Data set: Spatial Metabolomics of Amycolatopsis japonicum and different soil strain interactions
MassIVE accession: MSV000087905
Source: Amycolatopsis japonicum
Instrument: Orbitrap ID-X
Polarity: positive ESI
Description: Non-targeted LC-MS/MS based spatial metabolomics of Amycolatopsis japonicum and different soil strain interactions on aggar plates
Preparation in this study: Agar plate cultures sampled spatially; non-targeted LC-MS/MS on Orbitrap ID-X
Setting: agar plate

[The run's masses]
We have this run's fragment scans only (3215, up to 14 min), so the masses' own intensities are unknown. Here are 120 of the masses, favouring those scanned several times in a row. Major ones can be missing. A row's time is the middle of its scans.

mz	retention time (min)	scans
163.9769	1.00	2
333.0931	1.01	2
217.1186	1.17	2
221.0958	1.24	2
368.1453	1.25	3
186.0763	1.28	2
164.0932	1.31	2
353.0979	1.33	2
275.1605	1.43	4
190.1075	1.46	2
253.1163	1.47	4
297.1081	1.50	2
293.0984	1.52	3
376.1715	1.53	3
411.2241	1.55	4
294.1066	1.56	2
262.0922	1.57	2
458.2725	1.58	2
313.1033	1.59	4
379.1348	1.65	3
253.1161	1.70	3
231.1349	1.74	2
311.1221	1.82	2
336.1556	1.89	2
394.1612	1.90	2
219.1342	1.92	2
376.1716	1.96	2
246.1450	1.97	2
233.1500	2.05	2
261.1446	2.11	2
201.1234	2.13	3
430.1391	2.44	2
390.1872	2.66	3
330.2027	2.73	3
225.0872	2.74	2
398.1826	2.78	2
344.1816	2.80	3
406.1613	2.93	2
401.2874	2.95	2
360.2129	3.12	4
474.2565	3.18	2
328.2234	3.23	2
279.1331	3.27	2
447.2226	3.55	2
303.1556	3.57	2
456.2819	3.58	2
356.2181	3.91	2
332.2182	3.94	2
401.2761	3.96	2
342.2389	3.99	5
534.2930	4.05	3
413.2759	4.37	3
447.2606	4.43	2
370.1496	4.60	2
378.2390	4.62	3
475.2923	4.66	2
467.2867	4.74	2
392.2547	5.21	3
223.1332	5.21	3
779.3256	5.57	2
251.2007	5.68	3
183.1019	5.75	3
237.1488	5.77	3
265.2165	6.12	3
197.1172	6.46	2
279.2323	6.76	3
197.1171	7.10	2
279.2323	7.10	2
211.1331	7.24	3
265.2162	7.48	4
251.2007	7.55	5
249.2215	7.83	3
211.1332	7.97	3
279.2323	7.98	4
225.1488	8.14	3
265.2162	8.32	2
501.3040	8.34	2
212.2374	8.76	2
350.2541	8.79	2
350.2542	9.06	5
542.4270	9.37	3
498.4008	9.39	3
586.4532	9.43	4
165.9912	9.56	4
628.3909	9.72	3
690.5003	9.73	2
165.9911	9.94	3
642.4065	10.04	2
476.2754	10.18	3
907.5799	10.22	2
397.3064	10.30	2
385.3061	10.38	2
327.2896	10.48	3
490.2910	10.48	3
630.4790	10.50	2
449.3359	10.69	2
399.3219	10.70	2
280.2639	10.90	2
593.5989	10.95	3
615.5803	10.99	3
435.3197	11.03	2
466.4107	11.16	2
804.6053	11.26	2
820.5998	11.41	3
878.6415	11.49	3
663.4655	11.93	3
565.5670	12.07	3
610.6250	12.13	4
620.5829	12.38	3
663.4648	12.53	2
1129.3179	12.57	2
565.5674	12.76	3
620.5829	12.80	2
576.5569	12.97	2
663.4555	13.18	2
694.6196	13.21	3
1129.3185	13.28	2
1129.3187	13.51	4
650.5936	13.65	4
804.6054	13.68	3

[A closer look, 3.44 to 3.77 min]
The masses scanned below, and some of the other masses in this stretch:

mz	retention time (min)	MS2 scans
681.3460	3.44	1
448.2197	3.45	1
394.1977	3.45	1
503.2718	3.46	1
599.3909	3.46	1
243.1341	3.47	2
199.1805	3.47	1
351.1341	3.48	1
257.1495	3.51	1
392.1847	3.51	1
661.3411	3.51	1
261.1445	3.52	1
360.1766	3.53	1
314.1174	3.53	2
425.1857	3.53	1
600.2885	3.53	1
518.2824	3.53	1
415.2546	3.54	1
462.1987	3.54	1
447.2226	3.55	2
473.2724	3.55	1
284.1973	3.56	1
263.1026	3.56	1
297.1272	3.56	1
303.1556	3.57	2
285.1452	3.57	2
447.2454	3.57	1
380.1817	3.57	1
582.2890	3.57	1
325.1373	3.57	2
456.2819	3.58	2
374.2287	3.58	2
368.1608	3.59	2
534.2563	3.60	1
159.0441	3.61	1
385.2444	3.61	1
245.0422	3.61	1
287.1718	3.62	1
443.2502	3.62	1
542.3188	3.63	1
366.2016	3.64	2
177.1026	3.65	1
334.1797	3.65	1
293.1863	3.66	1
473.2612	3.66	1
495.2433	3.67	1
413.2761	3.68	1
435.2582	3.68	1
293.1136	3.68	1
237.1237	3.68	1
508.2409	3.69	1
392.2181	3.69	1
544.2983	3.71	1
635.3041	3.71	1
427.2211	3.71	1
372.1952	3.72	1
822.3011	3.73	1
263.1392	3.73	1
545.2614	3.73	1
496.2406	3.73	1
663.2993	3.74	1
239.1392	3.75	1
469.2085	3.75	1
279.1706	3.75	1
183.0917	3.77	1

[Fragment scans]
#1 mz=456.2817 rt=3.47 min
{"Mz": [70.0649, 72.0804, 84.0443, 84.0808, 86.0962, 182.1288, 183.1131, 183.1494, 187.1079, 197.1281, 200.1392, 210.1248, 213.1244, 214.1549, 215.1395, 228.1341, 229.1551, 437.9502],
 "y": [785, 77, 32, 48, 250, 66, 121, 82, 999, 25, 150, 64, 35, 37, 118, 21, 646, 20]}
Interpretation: The ion is C21H38N5O6+.
Peak assignments:
- 229.1551 C11H21N2O3+
- 215.1395 C10H19N2O3+
- 200.1392 C9H18N3O2+
- 187.1079 C8H15N2O3+
- 183.1494 C10H19N2O+
- 183.1131 C9H15N2O2+
- 182.1288 C9H16N3O+
- 86.0962 C5H12N+
- 84.0808 C5H10N+
- 72.0804 C4H10N+
- 70.0649 C4H8N+

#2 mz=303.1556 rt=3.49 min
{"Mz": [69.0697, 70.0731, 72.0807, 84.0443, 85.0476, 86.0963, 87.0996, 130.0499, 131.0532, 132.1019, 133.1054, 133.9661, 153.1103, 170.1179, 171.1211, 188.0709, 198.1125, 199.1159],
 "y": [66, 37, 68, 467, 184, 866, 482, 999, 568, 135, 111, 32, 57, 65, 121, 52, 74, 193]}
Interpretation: Likely formula C13H22N2O6 ([M+H]+, ion C13H23N2O6+). Class: Carboxylic acids and derivatives.
Peak assignments:
- 198.1125 C10H16NO3+
- 188.0709 C11H10NO2+
- 170.1179 C9H16NO2+
- 132.1019 C6H14NO2+
- 130.0499 C5H8NO3+
- 86.0963 C5H12N+
- 84.0443 C4H6NO+
- 72.0807 C4H10N+
- 69.0697 C5H9+

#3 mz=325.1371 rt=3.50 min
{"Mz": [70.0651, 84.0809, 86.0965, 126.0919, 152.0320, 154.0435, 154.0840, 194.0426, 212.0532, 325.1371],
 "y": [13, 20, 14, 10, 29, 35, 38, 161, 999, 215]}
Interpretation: Elutes with scan 2, and together they fit one molecule, C13H22N2O6, as [M+H]+ there and [M+Na]+ here. That would make the ion C13H22N2NaO6+.
Peak assignments:
- 325.1371 C13H22N2NaO6+ (precursor)
- 212.0532 C7H11NNaO5+
- 194.0426 C7H9NNaO4+

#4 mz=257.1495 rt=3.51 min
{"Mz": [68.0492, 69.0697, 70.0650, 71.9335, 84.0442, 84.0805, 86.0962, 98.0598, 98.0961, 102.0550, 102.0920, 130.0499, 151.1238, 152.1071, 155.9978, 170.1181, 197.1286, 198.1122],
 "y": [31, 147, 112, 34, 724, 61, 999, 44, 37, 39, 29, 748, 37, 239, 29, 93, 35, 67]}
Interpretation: The ion is C12H21N2O4+. This ion alone may not settle the call.
Peak assignments:
- 198.1122 C10H16NO3+ (loss of C2H5NO)
- 170.1181 C9H16NO2+ (loss of C3H5NO2)
- 152.1071 C9H14NO+
- 130.0499 C5H8NO3+
- 98.0598 C5H8NO+
- 86.0962 C5H12N+
- 84.0805 C5H10N+
- 84.0442 C4H6NO+
- 70.0650 C4H8N+
- 69.0697 C5H9+

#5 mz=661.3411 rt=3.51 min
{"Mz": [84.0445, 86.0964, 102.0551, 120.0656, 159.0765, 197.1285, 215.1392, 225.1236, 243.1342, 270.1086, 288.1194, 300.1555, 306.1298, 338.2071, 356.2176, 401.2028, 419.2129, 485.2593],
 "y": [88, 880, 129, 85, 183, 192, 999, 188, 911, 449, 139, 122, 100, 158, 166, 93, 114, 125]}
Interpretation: Likely formula C28H48N6O12 ([M+H]+, ion C28H49N6O12+). Class: Polypeptides.
Peak assignments:
- 356.2176 C17H30N3O5+
- 338.2071 C17H28N3O4+
- 306.1298 C11H20N3O7+
- 300.1555 C13H22N3O5+
- 288.1194 C11H18N3O6+
- 270.1086 C11H16N3O5+
- 225.1236 C11H17N2O3+
- 215.1392 C10H19N2O3+
- 197.1285 C10H17N2O2+
- 159.0765 C6H11N2O3+
- 120.0656 C4H10NO3+
- 102.0551 C4H8NO2+
- 86.0964 C5H12N+
- 84.0445 C4H6NO+

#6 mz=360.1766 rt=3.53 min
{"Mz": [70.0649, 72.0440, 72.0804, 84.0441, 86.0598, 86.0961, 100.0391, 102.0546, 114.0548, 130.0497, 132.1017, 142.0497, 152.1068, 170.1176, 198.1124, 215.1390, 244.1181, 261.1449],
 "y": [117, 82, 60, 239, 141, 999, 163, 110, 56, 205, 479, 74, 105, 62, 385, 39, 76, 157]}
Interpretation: Likely formula C15H25N3O7 ([M+H]+, ion C15H26N3O7+). Class: Carboxylic acids and derivatives.
Candidates for C15H25N3O7 [M+H]+, with the chance of each:
- CC(=O)NCC(=O)NC(CCC(=O)NC(CC(C)C)C(=O)O)C(=O)O (in silico) (0.12)
- none of these (0.88)
Peak assignments:
- 261.1449 C11H21N2O5+ (loss of C4H5NO2)
- 244.1181 C11H18NO5+
- 198.1124 C10H16NO3+
- 170.1176 C9H16NO2+
- 152.1068 C9H14NO+
- 142.0497 C6H8NO3+
- 132.1017 C6H14NO2+
- 130.0497 C5H8NO3+
- 114.0548 C5H8NO2+
- 102.0546 C4H8NO2+
- 100.0391 C4H6NO2+
- 86.0961 C5H12N+
- 86.0598 C4H8NO+
- 84.0441 C4H6NO+
- 72.0804 C4H10N+
- 72.0440 C3H6NO+
- 70.0649 C4H8N+

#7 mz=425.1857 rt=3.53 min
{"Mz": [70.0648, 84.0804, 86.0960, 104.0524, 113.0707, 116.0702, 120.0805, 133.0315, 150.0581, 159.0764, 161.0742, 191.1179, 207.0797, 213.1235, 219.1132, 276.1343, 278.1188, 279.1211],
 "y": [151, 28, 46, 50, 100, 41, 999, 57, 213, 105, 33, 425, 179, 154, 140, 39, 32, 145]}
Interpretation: Likely formula C19H28N4O5S ([M+H]+, ion C19H29N4O5S+). Class: Polypeptides.
Candidates for C19H28N4O5S [M+H]+, with the chance of each:
- CSCCC(NC(=O)CNC(=O)C(C)NC(=O)C(N)Cc1ccccc1)C(=O)O (in silico) (0.20)
- none of these (0.80)
Peak assignments:
- 279.1211 C13H17N3O4+•
- 219.1132 C12H15N2O2+
- 213.1235 C10H17N2O3+
- 191.1179 C11H15N2O+
- 159.0764 C6H11N2O3+
- 150.0581 C5H12NO2S+
- 133.0315 C5H9O2S+
- 120.0805 C8H10N+
- 116.0702 C5H10NO2+
- 113.0707 C5H9N2O+
- 104.0524 C4H10NS+
- 86.0960 C5H12N+
- 70.0648 C4H8N+

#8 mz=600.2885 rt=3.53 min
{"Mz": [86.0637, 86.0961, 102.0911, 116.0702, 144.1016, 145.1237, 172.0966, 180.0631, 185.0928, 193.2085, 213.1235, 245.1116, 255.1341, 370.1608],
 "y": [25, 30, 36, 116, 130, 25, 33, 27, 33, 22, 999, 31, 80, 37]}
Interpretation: Small ions: 144.1016 C7H14NO2+, 116.0702 C5H10NO2+.

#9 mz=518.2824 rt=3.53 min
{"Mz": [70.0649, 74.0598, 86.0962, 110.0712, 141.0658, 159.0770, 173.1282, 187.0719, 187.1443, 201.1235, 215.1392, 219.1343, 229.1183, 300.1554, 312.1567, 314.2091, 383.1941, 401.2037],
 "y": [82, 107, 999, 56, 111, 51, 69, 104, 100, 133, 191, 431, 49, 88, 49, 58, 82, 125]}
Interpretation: Likely formula C22H39N5O9 ([M+H]+, ion C22H40N5O9+).
Peak assignments:
- 401.2037 C17H29N4O7+
- 300.1554 C13H22N3O5+
- 229.1183 C10H17N2O4+
- 219.1343 C9H19N2O4+
- 215.1392 C10H19N2O3+
- 201.1235 C9H17N2O3+
- 187.1443 C9H19N2O2+
- 187.0719 C7H11N2O4+
- 173.1282 C8H17N2O2+
- 159.0770 C6H11N2O3+
- 141.0658 C6H9N2O2+
- 110.0712 C5H8N3+
- 86.0962 C5H12N+
- 74.0598 C3H8NO+
- 70.0649 C4H8N+

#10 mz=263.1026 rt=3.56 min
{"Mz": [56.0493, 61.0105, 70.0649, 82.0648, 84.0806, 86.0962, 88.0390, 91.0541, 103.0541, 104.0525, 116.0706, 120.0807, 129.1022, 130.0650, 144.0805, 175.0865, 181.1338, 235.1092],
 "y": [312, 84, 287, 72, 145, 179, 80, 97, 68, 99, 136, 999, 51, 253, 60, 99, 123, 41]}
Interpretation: Best ion formula, uncertain: C13H15N2O4+. Class: Carboxylic acids and derivatives.
Candidates, with the chance of each:
- O=C(O)CC1NC(=O)C(Cc2ccccc2)NC1=O as [M+H]+ (0.06)
- Asp-Phe, NC(CC(=O)O)C(=O)NC(Cc1ccccc1)C(=O)O as [M+H-H2O]+ (0.05)
- none of these (0.89)
Peak assignments:
- 175.0865 C10H11N2O+ (loss of C3H4O3)
- 144.0805 C10H10N+
- 130.0650 C9H8N+
- 120.0807 C8H10N+
- 116.0706 C5H10NO2+
- 103.0541 C8H7+
- 91.0541 C7H7+
- 88.0390 C3H6NO2+
- 84.0806 C5H10N+
- 82.0648 C5H8N+
- 70.0649 C4H8N+
- 56.0493 C3H6N+

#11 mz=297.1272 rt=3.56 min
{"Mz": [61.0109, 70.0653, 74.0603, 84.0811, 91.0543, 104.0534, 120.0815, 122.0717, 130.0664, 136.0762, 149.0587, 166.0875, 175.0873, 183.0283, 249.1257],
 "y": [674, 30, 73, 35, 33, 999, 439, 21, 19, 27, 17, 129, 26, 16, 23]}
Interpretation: [M+H]+ of C14H20N2O3S; a weak lead is H-Met-Phe-OH, CSCCC(N)C(=O)NC(Cc1ccccc1)C(=O)O or something close to it. Class: Carboxylic acids and derivatives.
Peak assignments:
- 120.0815 C8H10N+
- 104.0534 C4H10NS+
- 74.0603 C3H8NO+
- 61.0109 C2H5S+

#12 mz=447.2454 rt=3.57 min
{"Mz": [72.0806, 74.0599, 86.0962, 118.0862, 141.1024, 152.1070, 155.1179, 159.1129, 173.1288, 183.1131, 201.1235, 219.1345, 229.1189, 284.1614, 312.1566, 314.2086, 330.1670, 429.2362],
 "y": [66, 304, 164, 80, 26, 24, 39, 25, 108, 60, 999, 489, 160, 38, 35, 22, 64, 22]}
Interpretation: Likely formula C19H34N4O8 ([M+H]+, ion C19H35N4O8+). Class: Polypeptides.
Peak assignments:
- 229.1189 C10H17N2O4+
- 219.1345 C9H19N2O4+
- 201.1235 C9H17N2O3+
- 183.1131 C9H15N2O2+
- 173.1288 C8H17N2O2+
- 118.0862 C5H12NO2+
- 86.0962 C5H12N+
- 74.0599 C3H8NO+
- 72.0806 C4H10N+

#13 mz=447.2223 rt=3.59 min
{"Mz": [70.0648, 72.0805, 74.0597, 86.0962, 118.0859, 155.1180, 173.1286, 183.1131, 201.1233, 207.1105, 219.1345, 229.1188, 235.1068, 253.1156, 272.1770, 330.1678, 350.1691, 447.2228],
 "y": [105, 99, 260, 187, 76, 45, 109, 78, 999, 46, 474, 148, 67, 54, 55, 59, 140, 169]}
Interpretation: Likely formula C20H32N4O6 ([M+Na]+, ion C20H32N4NaO6+). Class: Polypeptides. This scan alone may not settle the call.
Peak assignments:
- 447.2228 C20H32N4NaO6+ (precursor)
- 350.1691 C15H25N3NaO5+ (loss of C5H7NO)
- 330.1678 C17H25NNaO4+
- 253.1156 C10H18N2NaO4+
- 235.1068 C12H15N2O3+
- 207.1105 C9H16N2NaO2+
- 201.1233 C9H17N2O3+
- 183.1131 C9H15N2O2+
- 173.1286 C8H17N2O2+
- 155.1180 C8H15N2O+
- 118.0859 C5H12NO2+
- 86.0962 C5H12N+
- 74.0597 C3H8NO+
- 72.0805 C4H10N+
- 70.0648 C4H8N+

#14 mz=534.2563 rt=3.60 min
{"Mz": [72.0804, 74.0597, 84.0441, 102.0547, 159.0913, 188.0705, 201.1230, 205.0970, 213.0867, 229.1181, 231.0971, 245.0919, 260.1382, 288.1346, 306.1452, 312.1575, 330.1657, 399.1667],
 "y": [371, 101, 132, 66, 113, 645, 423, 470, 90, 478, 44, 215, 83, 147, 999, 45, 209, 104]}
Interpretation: Likely formula C25H35N5O8 ([M+H]+, ion C25H36N5O8+).
Candidates for C25H35N5O8 [M+H]+, with the chance of each:
- CC(C)C(N)C(=O)NC(CCC(=O)O)C(=O)NC(C(=O)NC(Cc1c[nH]c2ccccc12)C(=O)O)C(C)O (in silico) (0.15)
- none of these (0.85)
Peak assignments:
- 399.1667 C20H23N4O5+
- 330.1657 C14H24N3O6+
- 306.1452 C15H20N3O4+
- 288.1346 C15H18N3O3+
- 260.1382 C14H18N3O2+
- 245.0919 C13H13N2O3+
- 231.0971 C9H15N2O5+
- 229.1181 C10H17N2O4+
- 213.0867 C9H13N2O4+
- 205.0970 C11H13N2O2+
- 201.1230 C9H17N2O3+
- 188.0705 C11H10NO2+
- 159.0913 C10H11N2+
- 102.0547 C4H8NO2+
- 84.0441 C4H6NO+
- 74.0597 C3H8NO+
- 72.0804 C4H10N+

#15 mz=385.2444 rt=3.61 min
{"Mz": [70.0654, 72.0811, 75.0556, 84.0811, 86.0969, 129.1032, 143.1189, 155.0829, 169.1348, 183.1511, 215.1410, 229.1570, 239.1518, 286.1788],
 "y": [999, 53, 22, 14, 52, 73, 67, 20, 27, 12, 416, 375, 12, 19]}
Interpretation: Likely formula C18H32N4O5 ([M+H]+, ion C18H33N4O5+). Class: Polypeptides. This scan alone may not settle the call.
Candidates for C18H32N4O5 [M+H]+, with the chance of each:
- CCC(C)C(NC(=O)CN)C(=O)N1CCCC1C(=O)NC(C(=O)O)C(C)C (in silico) (0.12)
- CC(C)CC(NC(=O)CN)C(=O)N1CCCC1C(=O)NC(C(=O)O)C(C)C (in silico) (0.05)
- none of these (0.83)
Peak assignments:
- 86.0969 C5H12N+
- 72.0811 C4H10N+
- 70.0654 C4H8N+

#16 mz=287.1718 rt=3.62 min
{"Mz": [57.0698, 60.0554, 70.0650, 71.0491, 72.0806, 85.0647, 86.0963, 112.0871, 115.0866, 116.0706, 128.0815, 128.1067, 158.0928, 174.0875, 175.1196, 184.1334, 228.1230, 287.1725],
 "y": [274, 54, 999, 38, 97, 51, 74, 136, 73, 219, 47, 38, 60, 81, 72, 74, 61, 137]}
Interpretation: Level 3: related to the [M+H]+ ion of Arg-C5:0, CCCCC(=O)NC(CCCNC(=N)N)C(=O)O, with +CO (+27.9949 Da). So [M+H]+ of C12H22N4O4. Treat the relationship as a lead only.
Peak assignments:
- 287.1725 C12H23N4O4+ (precursor)
- 228.1230 C11H18NO4+ (loss of CH5N3)
- 184.1334 C10H18NO2+
- 175.1196 C6H15N4O2+
- 158.0928 C6H12N3O2+
- 116.0706 C5H10NO2+
- 115.0866 C5H11N2O+
- 112.0871 C5H10N3+
- 85.0647 C5H9O+
- 72.0806 C4H10N+
- 71.0491 C4H7O+
- 70.0650 C4H8N+
- 57.0698 C4H9+

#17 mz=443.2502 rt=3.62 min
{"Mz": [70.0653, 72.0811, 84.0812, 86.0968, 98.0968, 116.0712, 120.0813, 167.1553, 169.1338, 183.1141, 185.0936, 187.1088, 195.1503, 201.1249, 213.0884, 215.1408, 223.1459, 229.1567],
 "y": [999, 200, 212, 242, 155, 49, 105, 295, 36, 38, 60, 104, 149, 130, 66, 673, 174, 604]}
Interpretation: Likely formula C20H34N4O7 ([M+H]+, ion C20H35N4O7+).
Peak assignments:
- 229.1567 C14H19N3+•
- 215.1408 C13H17N3+•
- 201.1249 C12H15N3+•
- 120.0813 C8H10N+
- 116.0712 C5H10NO2+
- 98.0968 C6H12N+
- 86.0968 C5H12N+
- 84.0812 C5H10N+
- 72.0811 C4H10N+
- 70.0653 C4H8N+

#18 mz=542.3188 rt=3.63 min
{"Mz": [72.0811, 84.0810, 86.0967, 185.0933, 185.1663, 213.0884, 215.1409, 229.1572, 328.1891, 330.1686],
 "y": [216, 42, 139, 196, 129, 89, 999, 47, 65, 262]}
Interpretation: Likely formula C25H43N5O8 ([M+H]+, ion C25H44N5O8+). Class: Polypeptides.
Candidates for C25H43N5O8 [M+H]+, with the chance of each:
- CCC(C)C(NC(=O)C(N)C(C)C)C(=O)NC(CC(=O)O)C(=O)N1CCCC1C(=O)NC(C(=O)O)C(C)C (in silico) (0.06)
- CC(C)CC(NC(=O)C(N)C(C)C)C(=O)NC(CC(=O)O)C(=O)N1CCCC1C(=O)NC(C(=O)O)C(C)C (in silico) (0.04)
- none of these (0.90)
Peak assignments:
- 215.1409 C13H17N3+•
- 86.0967 C5H12N+
- 84.0810 C5H10N+
- 72.0811 C4H10N+

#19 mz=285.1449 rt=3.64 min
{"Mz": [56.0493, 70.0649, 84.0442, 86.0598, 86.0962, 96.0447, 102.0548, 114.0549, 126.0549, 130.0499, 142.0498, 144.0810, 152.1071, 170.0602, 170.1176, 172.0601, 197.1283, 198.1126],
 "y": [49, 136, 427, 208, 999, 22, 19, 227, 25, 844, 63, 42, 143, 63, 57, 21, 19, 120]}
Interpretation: Appears at about the same time as scan 2, and together they fit one molecule, C13H22N2O6, as [M+H]+ there and [M+H-H2O]+ here. That would make the ion C13H21N2O5+.
Candidates for C13H22N2O6 [M+H-H2O]+, with the chance of each:
- CC(=O)NC(CCC(=O)NC(CC(C)C)C(=O)O)C(=O)O (in silico) (0.16)
- none of these (0.84)
Peak assignments:
- 198.1126 C10H16NO3+ (loss of C3H5NO2)
- 170.1176 C9H16NO2+
- 170.0602 C11H8NO+
- 152.1071 C9H14NO+
- 144.0810 C10H10N+
- 142.0498 C6H8NO3+
- 130.0499 C5H8NO3+
- 114.0549 C5H8NO2+
- 86.0962 C5H12N+
- 86.0598 C4H8NO+
- 84.0442 C4H6NO+
- 70.0649 C4H8N+
- 56.0493 C3H6N+

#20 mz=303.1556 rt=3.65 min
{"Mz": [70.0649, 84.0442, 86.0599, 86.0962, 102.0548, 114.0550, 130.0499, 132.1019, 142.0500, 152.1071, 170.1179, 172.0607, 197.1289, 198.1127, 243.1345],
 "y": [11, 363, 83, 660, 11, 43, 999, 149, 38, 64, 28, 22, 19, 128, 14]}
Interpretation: Likely formula C13H22N2O6 ([M+H]+, ion C13H23N2O6+). Class: Carboxylic acids and derivatives.
Candidates for C13H22N2O6 [M+H]+, with the chance of each:
- CC(=O)NC(CCC(=O)NC(CC(C)C)C(=O)O)C(=O)O (in silico) (0.19)
- none of these (0.81)
Peak assignments:
- 198.1127 C10H16NO3+
- 152.1071 C9H14NO+
- 132.1019 C6H14NO2+
- 130.0499 C5H8NO3+
- 114.0550 C5H8NO2+
- 86.0962 C5H12N+
- 86.0599 C4H8NO+
- 84.0442 C4H6NO+

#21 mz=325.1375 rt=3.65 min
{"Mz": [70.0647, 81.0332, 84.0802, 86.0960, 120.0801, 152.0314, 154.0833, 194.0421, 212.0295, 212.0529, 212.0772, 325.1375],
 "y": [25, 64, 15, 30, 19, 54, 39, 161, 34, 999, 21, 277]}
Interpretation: Elutes with scan 2, and the two masses fit one molecule, C13H22N2O6, as [M+H]+ there and [M+Na]+ here. The ion is then C13H22N2NaO6+.
Peak assignments:
- 325.1375 C13H22N2NaO6+ (precursor)
- 212.0529 C7H11NNaO5+
- 194.0421 C7H9NNaO4+
- 152.0314 C5H7NNaO3+
- 81.0332 C5H5O+

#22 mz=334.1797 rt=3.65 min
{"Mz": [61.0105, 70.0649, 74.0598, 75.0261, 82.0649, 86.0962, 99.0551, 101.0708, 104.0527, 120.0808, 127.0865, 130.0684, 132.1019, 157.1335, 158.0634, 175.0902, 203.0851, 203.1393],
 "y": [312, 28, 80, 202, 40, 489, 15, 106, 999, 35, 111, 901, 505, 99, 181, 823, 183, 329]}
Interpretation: Likely formula C14H27N3O4S ([M+H]+, ion C14H28N3O4S+). Class: Carboxylic acids and derivatives.
Candidates for C14H27N3O4S [M+H]+, with the chance of each:
- Met-Ala-Leu, CSCCC(N)C(=O)NC(C)C(=O)NC(CC(C)C)C(=O)O (0.20)
- Met-Ala-Ile, CCC(C)C(NC(=O)C(C)NC(=O)C(N)CCSC)C(=O)O (0.03)
- none of these (0.77)
Peak assignments:
- 203.1393 C9H19N2O3+
- 203.0851 C8H15N2O2S+
- 175.0902 C7H15N2OS+
- 158.0634 C7H12NOS+
- 157.1335 C8H17N2O+
- 132.1019 C6H14NO2+
- 130.0684 C6H12NS+
- 127.0865 C6H11N2O+
- 104.0527 C4H10NS+
- 101.0708 C4H9N2O+
- 86.0962 C5H12N+
- 82.0649 C5H8N+
- 75.0261 C3H7S+
- 74.0598 C3H8NO+
- 61.0105 C2H5S+

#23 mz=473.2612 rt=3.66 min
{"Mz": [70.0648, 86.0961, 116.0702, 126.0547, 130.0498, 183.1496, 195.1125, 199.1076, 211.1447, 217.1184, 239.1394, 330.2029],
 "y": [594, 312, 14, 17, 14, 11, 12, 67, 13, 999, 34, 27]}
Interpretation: The ion is C21H37N4O8+. Class: Polypeptides.
Peak assignments:
- 217.1184 C9H17N2O4+
- 199.1076 C9H15N2O3+
- 86.0961 C5H12N+
- 70.0648 C4H8N+

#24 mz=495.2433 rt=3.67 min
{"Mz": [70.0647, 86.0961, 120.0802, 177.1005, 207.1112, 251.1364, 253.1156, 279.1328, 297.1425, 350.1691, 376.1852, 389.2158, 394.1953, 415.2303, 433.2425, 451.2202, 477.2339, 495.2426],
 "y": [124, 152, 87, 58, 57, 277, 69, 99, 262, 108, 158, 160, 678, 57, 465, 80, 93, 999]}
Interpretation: Likely formula C21H36N4O8 ([M+Na]+, ion C21H36N4NaO8+). This ion alone may not settle the call.
Peak assignments:
- 495.2426 C21H36N4NaO8+ (precursor)
- 433.2425 C20H34N4NaO5+ (loss of CH2O3)
- 394.1953 C17H29N3NaO6+
- 350.1691 C15H25N3NaO5+
- 297.1425 C12H22N2NaO5+
- 279.1328 C14H19N2O4+
- 253.1156 C10H18N2NaO4+
- 251.1364 C11H20N2NaO3+
- 207.1112 C9H16N2NaO2+
- 177.1005 C8H14N2NaO+
- 120.0802 C8H10N+
- 86.0961 C5H12N+
- 70.0647 C4H8N+

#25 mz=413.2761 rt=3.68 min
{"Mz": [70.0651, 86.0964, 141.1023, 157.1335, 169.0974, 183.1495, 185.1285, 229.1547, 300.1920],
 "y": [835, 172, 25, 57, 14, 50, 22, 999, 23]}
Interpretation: Likely formula C20H36N4O5 ([M+H]+, ion C20H37N4O5+). Class: Polypeptides.
Peak assignments:
- 229.1547 C11H21N2O3+
- 183.1495 C10H19N2O+
- 157.1335 C8H17N2O+
- 86.0964 C5H12N+
- 70.0651 C4H8N+

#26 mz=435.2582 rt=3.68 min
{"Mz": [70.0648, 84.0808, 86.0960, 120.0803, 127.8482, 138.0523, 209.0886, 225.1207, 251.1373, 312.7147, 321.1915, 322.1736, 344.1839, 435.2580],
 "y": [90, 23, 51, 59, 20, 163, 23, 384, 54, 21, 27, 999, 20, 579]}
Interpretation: Appears at about the same time as scan 25, and together they fit one molecule, C20H36N4O5, as [M+H]+ there and [M+Na]+ here. That would make the ion C20H36N4NaO5+.
Peak assignments:
- 435.2580 C20H36N4NaO5+ (precursor)
- 322.1736 C14H25N3NaO4+
- 251.1373 C11H20N2NaO3+
- 225.1207 C9H18N2NaO3+
- 138.0523 C5H9NNaO2+
- 120.0803 C8H10N+
- 86.0960 C5H12N+
- 70.0648 C4H8N+

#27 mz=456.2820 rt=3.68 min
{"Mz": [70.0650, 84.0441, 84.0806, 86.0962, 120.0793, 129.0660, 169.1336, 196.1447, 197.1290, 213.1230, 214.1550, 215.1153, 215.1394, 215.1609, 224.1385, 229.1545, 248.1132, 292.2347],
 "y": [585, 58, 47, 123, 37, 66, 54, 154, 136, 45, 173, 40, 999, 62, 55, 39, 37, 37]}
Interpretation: Likely formula C21H37N5O6 ([M+H]+, ion C21H38N5O6+).
Peak assignments:
- 224.1385 C11H18N3O2+
- 215.1394 C10H19N2O3+
- 214.1550 C10H20N3O2+
- 213.1230 C10H17N2O3+
- 197.1290 C10H17N2O2+
- 196.1447 C10H18N3O+
- 169.1336 C9H17N2O+
- 129.0660 C5H9N2O2+
- 86.0962 C5H12N+
- 84.0806 C5H10N+
- 84.0441 C4H6NO+
- 70.0650 C4H8N+

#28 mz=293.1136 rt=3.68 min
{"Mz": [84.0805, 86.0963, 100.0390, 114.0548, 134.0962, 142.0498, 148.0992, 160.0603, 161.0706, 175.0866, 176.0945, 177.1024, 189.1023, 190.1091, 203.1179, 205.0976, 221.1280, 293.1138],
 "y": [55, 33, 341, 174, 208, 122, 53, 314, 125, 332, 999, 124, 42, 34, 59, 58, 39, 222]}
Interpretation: Best ion formula, uncertain: C14H17N2O5+.
Peak assignments:
- 293.1138 C14H17N2O5+ (precursor)
- 205.0976 C11H13N2O2+ (loss of C3H4O3)
- 203.1179 C12H15N2O+ (loss of C2H2O4)
- 189.1023 C11H13N2O+
- 177.1024 C10H13N2O+
- 176.0945 C10H12N2O+•
- 175.0866 C10H11N2O+
- 161.0706 C9H9N2O+
- 160.0603 C6H10NO4+
- 142.0498 C6H8NO3+
- 134.0962 C9H12N+
- 114.0548 C5H8NO2+
- 100.0390 C4H6NO2+
- 84.0805 C5H10N+

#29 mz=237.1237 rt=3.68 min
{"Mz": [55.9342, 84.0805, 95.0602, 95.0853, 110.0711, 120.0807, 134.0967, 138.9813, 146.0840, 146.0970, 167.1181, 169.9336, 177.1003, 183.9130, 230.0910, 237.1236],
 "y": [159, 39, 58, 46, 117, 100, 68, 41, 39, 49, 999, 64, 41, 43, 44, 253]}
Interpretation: Best ion formula, uncertain: C12H17N2O3+.
Peak assignments:
- 237.1236 C12H17N2O3+ (precursor)
- 167.1181 C9H15N2O+ (loss of C3H2O2)
- 146.0970 C10H12N+ (loss of C2H5NO3)
- 134.0967 C9H12N+
- 120.0807 C8H10N+
- 95.0853 C7H11+
- 95.0602 C5H7N2+

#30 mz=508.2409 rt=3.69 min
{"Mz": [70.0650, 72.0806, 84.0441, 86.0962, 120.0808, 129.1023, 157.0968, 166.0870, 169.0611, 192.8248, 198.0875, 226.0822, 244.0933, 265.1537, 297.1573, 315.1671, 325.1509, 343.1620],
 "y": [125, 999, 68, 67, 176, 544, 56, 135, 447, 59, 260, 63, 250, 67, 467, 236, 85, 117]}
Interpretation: Best ion formula, uncertain: C23H34N5O8+.
Candidates for C23H33N5O8 [M+H]+, with the chance of each:
- CC(C)C(NC(=O)C(CC(=O)O)NC(=O)C(N)CCC(N)=O)C(=O)NC(Cc1ccccc1)C(=O)O (in silico) (0.09)
- CC(C)C(NC(=O)CNC(=O)CNC(=O)CCC(N)C(=O)O)C(=O)NC(Cc1ccccc1)C(=O)O (in silico) (0.03)
- none of these (0.88)
Peak assignments:
- 343.1620 C14H23N4O6+
- 325.1509 C14H21N4O5+
- 265.1537 C14H21N2O3+
- 244.0933 C9H14N3O5+
- 226.0822 C9H12N3O4+
- 198.0875 C8H12N3O3+
- 169.0611 C7H9N2O3+
- 166.0870 C9H12NO2+
- 157.0968 C7H13N2O2+
- 129.1023 C6H13N2O+
- 120.0808 C8H10N+
- 86.0962 C5H12N+
- 84.0441 C4H6NO+
- 72.0806 C4H10N+
- 70.0650 C4H8N+

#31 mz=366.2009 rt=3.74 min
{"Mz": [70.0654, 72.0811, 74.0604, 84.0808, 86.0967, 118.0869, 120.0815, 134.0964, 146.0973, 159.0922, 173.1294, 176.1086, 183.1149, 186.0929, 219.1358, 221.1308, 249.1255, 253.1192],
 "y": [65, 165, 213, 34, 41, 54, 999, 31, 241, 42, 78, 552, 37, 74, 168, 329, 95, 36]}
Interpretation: Likely formula C16H29N3O5 ([M+Na]+, ion C16H29N3NaO5+). This scan alone may not settle the call.
Candidates for C16H29N3O5 [M+Na]+, with the chance of each:
- CCC(C)C(NC(=O)C(CCCCNC(C)=O)NC(C)=O)C(=O)O (in silico) (0.11)
- CC(=O)NCCCCC(NC(C)=O)C(=O)NC(CC(C)C)C(=O)O (in silico) (0.04)
- none of these (0.85)
Peak assignments:
- 219.1358 C12H20NaO2+
- 159.0922 C10H11N2+
- 146.0973 C10H12N+
- 120.0815 C8H10N+
- 118.0869 C5H12NO2+
- 86.0967 C5H12N+
- 74.0604 C3H8NO+
- 72.0811 C4H10N+
- 70.0654 C4H8N+

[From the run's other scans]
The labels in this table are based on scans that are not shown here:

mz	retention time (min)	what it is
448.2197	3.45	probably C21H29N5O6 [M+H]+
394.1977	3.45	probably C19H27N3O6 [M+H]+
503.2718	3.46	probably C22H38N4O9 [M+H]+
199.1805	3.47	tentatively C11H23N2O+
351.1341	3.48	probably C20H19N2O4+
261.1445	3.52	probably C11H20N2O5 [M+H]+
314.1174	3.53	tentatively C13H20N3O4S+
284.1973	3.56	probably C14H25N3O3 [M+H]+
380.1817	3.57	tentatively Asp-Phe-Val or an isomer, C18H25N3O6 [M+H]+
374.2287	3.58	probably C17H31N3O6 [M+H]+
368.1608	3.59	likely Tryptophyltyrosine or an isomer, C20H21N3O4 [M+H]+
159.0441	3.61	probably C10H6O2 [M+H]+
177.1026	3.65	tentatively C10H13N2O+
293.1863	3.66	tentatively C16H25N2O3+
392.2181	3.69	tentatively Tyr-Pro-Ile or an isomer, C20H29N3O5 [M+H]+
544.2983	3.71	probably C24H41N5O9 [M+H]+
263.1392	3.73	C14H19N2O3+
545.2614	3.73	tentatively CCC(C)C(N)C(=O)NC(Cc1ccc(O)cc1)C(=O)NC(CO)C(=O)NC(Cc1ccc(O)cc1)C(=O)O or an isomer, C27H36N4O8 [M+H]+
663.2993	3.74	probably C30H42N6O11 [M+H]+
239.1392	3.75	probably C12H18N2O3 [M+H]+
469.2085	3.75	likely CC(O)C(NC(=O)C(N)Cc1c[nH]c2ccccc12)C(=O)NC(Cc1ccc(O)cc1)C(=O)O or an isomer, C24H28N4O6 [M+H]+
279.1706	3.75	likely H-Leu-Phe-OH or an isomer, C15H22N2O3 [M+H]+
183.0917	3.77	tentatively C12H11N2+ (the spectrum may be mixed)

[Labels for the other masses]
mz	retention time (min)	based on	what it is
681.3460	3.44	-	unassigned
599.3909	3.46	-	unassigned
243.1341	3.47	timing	probably [M+H-H2O]+ of the molecule that gives 261.1445 (C11H20N2O5)
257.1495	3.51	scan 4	probably C12H21N2O4+
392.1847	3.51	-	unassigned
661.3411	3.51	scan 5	probably C28H48N6O12 [M+H]+
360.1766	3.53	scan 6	probably C15H25N3O7 [M+H]+
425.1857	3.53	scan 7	probably C19H28N4O5S [M+H]+
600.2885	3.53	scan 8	unassigned
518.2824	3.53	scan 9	probably C22H39N5O9 [M+H]+
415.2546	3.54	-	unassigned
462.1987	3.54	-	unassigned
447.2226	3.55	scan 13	probably C20H32N4O6 [M+Na]+
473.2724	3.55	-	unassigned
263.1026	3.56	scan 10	tentatively C13H15N2O4+
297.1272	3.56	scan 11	tentatively H-Met-Phe-OH or an isomer, C14H20N2O3S [M+H]+
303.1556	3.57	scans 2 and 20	probably C13H22N2O6 [M+H]+
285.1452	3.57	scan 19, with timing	probably [M+H-H2O]+ of the molecule that gives 303.1556 (C13H22N2O6)
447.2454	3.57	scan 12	probably C19H34N4O8 [M+H]+
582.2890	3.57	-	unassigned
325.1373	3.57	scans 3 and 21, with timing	probably [M+Na]+ of the molecule that gives 303.1556 (C13H22N2O6)
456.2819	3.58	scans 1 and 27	probably C21H37N5O6 [M+H]+
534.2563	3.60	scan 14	probably C25H35N5O8 [M+H]+
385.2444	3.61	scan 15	probably C18H32N4O5 [M+H]+
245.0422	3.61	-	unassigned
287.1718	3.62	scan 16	probably C12H22N4O4 [M+H]+
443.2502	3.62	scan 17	probably C20H34N4O7 [M+H]+
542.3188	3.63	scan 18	probably C25H43N5O8 [M+H]+
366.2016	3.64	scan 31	probably C16H29N3O5 [M+Na]+
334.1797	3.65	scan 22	probably C14H27N3O4S [M+H]+
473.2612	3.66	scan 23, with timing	probably [M+H]+ of the molecule that gives 495.2433 (C21H36N4O8)
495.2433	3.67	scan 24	probably C21H36N4O8 [M+Na]+
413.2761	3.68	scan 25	probably C20H36N4O5 [M+H]+
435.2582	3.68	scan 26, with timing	probably [M+Na]+ of the molecule that gives 413.2761 (C20H36N4O5)
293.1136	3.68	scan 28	tentatively C14H17N2O5+
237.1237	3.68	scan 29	tentatively C12H17N2O3+
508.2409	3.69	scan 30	tentatively C23H34N5O8+
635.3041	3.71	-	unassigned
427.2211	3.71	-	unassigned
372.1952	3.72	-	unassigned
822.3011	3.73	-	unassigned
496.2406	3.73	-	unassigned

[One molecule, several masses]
- At 3.52 min, 2 masses probably come from one molecule, C11H20N2O5: 261.1445 [M+H]+ and 243.1341 [M+H-H2O]+.
- At 3.57 min, 3 masses probably come from one molecule, C13H22N2O6: 303.1556 [M+H]+, 325.1373 [M+Na]+ and 285.1452 [M+H-H2O]+.
- At 3.67 min, 2 masses probably come from one molecule, C21H36N4O8: 495.2433 [M+Na]+ and 473.2612 [M+H]+.
- At 3.68 min, 2 masses probably come from one molecule, C20H36N4O5: 413.2761 [M+H]+ and 435.2582 [M+Na]+.